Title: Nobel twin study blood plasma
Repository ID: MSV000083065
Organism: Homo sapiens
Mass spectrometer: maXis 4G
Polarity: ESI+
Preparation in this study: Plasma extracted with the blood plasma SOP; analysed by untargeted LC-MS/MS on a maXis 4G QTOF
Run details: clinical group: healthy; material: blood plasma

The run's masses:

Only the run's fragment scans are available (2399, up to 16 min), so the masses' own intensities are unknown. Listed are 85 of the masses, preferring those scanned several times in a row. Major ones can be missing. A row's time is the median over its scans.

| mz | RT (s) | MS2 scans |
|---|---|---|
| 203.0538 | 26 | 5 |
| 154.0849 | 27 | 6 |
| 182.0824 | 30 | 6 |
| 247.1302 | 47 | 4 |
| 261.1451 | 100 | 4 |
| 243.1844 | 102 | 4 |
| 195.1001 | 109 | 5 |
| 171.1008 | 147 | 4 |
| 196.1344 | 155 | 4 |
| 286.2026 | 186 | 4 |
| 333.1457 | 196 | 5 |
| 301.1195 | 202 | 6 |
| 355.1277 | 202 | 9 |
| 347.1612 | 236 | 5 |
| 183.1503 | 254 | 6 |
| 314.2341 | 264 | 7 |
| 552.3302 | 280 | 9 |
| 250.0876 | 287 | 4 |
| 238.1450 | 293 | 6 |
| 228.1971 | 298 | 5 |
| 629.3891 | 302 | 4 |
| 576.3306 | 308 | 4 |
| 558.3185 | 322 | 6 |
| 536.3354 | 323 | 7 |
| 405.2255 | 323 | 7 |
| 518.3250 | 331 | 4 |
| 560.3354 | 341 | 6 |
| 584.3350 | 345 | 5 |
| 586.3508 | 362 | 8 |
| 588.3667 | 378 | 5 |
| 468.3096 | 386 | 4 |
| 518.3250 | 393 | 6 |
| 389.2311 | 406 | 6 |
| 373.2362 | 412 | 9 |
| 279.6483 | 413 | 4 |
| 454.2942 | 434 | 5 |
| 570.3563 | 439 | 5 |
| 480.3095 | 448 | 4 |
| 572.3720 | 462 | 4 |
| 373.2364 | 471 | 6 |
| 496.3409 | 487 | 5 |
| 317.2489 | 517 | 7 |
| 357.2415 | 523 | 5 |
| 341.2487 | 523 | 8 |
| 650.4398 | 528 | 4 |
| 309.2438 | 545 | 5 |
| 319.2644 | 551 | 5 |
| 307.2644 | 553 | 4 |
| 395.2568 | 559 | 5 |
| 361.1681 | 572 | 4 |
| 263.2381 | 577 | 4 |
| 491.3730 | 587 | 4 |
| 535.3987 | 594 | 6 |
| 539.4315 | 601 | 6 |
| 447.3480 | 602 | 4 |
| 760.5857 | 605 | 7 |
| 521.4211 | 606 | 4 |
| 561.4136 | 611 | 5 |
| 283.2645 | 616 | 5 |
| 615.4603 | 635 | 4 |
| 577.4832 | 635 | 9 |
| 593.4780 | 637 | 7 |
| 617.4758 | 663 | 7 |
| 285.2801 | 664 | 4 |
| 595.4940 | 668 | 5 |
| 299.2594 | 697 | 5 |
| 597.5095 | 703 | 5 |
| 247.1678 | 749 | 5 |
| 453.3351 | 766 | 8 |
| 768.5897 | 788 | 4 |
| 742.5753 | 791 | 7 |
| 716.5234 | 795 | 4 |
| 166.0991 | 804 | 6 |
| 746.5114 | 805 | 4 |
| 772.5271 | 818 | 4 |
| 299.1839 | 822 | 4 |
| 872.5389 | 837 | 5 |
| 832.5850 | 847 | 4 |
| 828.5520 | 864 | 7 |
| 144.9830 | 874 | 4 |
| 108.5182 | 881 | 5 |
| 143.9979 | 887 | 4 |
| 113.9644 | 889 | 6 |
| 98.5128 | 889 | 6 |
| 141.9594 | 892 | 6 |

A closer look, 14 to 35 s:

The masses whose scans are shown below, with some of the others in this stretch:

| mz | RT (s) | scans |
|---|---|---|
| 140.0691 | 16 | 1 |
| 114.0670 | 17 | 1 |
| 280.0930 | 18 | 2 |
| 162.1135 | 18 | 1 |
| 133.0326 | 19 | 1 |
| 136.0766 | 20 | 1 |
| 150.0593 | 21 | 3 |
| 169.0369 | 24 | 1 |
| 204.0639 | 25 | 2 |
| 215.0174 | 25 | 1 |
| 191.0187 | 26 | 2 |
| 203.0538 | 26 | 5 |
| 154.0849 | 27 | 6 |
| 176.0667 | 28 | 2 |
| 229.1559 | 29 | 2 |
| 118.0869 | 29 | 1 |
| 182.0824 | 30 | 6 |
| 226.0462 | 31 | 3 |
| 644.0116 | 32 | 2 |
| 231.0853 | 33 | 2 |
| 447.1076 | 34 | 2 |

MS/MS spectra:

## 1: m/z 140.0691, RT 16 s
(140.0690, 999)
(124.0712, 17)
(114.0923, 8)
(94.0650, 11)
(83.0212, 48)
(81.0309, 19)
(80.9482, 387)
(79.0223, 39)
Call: Best ion formula, uncertain: C5H11NNaO2+. This ion alone may not settle the call.

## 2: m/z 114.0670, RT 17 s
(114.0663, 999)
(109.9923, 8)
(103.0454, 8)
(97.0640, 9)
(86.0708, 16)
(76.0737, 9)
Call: Best ion formula, uncertain: C4H8N3O+. Confidence 0.54.
Peak formulas, by exact mass:
- 86.0708: C3H8N3+
- 114.0663: precursor
Possible structures for C4H7N3O [M+H]+ (probability):
- 0.30 Creatinine, CN1CC(=O)NC1=N
- 0.70 something else

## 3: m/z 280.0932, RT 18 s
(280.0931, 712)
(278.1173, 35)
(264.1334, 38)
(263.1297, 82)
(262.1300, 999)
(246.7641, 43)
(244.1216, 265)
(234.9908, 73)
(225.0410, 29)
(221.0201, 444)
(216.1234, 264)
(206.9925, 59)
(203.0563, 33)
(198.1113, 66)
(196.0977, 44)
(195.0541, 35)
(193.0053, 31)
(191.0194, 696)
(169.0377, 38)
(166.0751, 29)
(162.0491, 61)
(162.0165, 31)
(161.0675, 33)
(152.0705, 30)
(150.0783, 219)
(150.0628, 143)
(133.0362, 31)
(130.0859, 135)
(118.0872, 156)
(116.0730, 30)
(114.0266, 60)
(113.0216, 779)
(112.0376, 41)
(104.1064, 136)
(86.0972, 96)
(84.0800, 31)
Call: The ion is C8H20NNaO6P+. A better scan would help confirm this. Some main peaks are unassigned, so the spectrum may be mixed.

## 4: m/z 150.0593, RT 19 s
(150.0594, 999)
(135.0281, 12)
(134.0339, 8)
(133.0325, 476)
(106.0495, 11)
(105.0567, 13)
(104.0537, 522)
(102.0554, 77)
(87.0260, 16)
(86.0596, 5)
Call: [M+H]+ of C5H11NO2S: Methionine, CSCCC(N)C(=O)O. Confidence 0.91. Class: Carboxylic acids and derivatives.
Peak formulas, by exact mass:
- 102.0554: C4H8NO2+
- 104.0537: C4H10NS+
- 133.0325: C5H9O2S+
- 150.0594: precursor
Possible structures for C5H11NO2S [M+H]+ (probability):
- 0.91 Methionine, CSCCC(N)C(=O)O
- 0.09 something else

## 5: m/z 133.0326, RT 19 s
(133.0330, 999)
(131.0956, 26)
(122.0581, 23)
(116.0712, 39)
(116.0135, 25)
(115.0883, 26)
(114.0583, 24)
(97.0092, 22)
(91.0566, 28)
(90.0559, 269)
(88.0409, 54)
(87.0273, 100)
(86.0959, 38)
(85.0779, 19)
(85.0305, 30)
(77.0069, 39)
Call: Appears at about the same time as scan 4, and together they fit one molecule, C5H11NO2S, as [M+H]+ there and [M+H-NH3]+ here. Without that clue: Losses from the precursor: CH2O2 to 87.0273, CH4S to 85.0305.

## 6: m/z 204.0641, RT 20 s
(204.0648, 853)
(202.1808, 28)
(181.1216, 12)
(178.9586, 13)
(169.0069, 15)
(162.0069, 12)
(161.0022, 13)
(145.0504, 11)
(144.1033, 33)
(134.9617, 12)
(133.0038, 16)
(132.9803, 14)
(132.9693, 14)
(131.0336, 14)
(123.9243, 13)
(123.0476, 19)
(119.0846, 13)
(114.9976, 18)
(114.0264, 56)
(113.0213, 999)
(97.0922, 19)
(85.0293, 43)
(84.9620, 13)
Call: [M+Na]+ of C9H11NO3; best candidate, uncertain: Adrenalone, CNCC(=O)c1ccc(O)c(O)c1. A better scan would help confirm this. Confidence 0.54.
Peak formulas, by exact mass:
- 85.0293: C4H5O2+
- 113.0213: C3H6NaO3+
- 204.0648: precursor
Possible structures for C9H11NO3 [M+Na]+ (probability):
- 0.54 Adrenalone, CNCC(=O)c1ccc(O)c(O)c1
- 0.46 something else

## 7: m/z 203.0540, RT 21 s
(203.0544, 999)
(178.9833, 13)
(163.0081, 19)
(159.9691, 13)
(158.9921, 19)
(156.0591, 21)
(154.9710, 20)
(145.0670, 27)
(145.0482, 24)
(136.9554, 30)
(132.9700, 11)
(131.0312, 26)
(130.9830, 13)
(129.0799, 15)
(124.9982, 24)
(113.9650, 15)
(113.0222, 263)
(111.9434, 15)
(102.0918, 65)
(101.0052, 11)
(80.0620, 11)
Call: The ion is C6H12NaO6+. A better scan would help confirm this. Confidence 0.91.
Peak formulas, by exact mass:
- 113.0222: C3H6NaO3+
- 131.0312: C3H8NaO4+
- 145.0482: C4H10NaO4+
- 158.9921: C3H4NaO6+
- 203.0544: precursor

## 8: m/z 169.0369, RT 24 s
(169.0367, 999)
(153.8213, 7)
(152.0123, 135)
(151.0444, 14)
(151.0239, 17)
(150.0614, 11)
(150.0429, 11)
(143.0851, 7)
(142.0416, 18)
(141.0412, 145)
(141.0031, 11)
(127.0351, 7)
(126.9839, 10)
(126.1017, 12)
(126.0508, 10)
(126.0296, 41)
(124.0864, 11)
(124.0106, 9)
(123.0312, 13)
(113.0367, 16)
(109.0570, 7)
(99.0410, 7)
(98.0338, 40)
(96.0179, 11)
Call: The ion is C5H5N4O3+. A better scan would help confirm this.

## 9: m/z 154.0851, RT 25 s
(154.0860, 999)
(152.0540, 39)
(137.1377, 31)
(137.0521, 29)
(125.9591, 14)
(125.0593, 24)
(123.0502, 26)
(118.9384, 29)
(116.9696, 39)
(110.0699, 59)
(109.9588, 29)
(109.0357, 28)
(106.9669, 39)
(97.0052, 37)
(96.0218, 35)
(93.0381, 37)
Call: Best ion formula, uncertain: C6H13NNaO2+. A better scan would help confirm this.

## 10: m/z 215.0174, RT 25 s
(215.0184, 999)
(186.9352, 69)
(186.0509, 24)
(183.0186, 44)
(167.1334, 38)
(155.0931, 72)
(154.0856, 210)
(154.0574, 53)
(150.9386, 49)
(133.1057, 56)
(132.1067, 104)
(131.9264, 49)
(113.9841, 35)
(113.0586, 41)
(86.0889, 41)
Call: Best ion formula, uncertain: C6H8NaO7+. A better scan would help confirm this.

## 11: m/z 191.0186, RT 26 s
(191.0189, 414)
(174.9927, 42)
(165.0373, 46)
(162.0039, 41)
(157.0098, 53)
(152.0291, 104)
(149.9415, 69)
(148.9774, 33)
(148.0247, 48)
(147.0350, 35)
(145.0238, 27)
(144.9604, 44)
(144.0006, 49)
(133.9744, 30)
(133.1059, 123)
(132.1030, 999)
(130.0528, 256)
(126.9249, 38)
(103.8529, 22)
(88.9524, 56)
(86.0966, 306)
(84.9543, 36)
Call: Best ion formula, uncertain: C5H4N4NaO3+. This ion alone may not settle the call. Some main peaks are unassigned, so the spectrum may be mixed.

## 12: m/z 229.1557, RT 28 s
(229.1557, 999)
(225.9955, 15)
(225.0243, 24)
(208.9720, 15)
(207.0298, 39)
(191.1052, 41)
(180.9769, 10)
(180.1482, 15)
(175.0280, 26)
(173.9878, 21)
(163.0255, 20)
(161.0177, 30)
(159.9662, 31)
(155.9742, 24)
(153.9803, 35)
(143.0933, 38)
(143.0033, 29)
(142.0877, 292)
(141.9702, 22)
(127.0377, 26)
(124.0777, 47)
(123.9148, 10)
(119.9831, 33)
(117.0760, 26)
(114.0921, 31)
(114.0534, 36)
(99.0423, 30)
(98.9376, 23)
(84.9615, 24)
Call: Best ion formula, uncertain: C11H21N2O3+. A better scan would help confirm this.

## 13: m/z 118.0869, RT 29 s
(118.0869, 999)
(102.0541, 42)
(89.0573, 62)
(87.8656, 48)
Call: Best ion formula, uncertain: C5H12NO2+. A better scan would help confirm this.

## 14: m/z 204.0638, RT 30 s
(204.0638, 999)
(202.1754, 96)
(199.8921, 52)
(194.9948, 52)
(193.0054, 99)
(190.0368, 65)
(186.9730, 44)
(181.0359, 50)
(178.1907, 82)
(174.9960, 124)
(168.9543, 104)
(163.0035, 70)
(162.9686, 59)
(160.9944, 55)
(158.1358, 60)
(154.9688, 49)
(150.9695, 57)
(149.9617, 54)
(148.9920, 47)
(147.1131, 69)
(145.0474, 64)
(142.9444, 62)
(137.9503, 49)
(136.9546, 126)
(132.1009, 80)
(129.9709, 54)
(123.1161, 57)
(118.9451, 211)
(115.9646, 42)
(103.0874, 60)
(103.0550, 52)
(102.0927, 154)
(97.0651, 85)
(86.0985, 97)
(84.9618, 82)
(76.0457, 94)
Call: Best ion formula, uncertain: C9H11NNaO3+. A better scan would help confirm this.

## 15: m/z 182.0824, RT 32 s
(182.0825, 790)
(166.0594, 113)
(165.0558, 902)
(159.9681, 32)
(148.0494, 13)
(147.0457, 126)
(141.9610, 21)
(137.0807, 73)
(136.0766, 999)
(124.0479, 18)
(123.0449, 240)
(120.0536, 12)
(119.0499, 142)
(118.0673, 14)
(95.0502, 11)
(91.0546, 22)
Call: Level 2: Tyrosine | C9H11NO3 | [M+H]+ | NC(Cc1ccc(O)cc1)C(=O)O. Belongs to Carboxylic acids and derivatives.
Peak formulas, by exact mass:
- 119.0499: C8H7O+
- 123.0449: C7H7O2+
- 136.0766: C8H10NO+
- 147.0457: C9H7O2+
- 165.0558: C9H9O3+
- 182.0825: precursor

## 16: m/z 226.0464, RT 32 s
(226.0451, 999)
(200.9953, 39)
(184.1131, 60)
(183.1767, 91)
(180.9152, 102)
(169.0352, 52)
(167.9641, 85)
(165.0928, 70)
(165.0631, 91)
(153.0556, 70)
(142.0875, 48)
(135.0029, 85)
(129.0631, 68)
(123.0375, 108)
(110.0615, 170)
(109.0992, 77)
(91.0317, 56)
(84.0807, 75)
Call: Elutes with scan 15, and together they fit one molecule, C9H11NO3, as [M+H]+ there and [M+2Na-H]+ here. From this scan alone: Low-mass fragments fit 84.0807 C5H10N+. Possible markers: 84.0807 (lysine or pipecolate immonium).

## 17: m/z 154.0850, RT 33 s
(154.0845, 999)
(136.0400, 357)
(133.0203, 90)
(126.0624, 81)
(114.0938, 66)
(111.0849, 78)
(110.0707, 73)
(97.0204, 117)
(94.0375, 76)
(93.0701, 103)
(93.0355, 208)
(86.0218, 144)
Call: Losses from the precursor: C5H8 to 86.0218. Low-mass fragments fit 93.0701 C7H9+.

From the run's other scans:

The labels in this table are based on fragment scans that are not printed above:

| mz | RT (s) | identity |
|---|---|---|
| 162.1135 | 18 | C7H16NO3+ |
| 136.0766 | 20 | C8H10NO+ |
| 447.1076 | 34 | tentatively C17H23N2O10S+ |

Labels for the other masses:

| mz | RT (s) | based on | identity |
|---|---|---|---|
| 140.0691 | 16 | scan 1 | tentatively C5H11NNaO2+ |
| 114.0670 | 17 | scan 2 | tentatively C4H8N3O+ |
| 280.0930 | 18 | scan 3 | probably C8H20NNaO6P+ (the spectrum may be mixed) |
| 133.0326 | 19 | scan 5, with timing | probably [M+H-NH3]+ of the molecule that gives 150.0593 (Methionine) |
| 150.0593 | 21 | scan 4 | Methionine, C5H11NO2S [M+H]+ |
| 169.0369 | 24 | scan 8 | probably C5H5N4O3+ |
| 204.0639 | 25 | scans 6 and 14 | tentatively Adrenalone, C9H11NO3 [M+Na]+ |
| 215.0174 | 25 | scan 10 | tentatively C6H8NaO7+ |
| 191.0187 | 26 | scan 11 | tentatively C5H4N4NaO3+ (the spectrum may be mixed) |
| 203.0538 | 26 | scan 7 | probably C6H12NaO6+ |
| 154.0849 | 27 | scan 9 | tentatively C6H13NNaO2+ |
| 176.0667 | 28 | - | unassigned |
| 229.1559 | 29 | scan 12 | tentatively C11H21N2O3+ |
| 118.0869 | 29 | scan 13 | tentatively C5H12NO2+ |
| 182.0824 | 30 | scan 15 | putatively Tyrosine, C9H11NO3 [M+H]+ |
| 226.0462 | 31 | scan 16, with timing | probably [M+2Na-H]+ of the molecule that gives 182.0824 (putatively Tyrosine) |
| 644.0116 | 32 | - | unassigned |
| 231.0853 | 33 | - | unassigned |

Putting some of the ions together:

- At 21 s, 2 masses probably come from one molecule, Methionine (C5H11NO2S): 150.0593 [M+H]+ and 133.0326 [M+H-NH3]+.
- At 30 s, 2 masses probably come from one molecule, putatively Tyrosine (C9H11NO3): 182.0824 [M+H]+ and 226.0462 [M+2Na-H]+.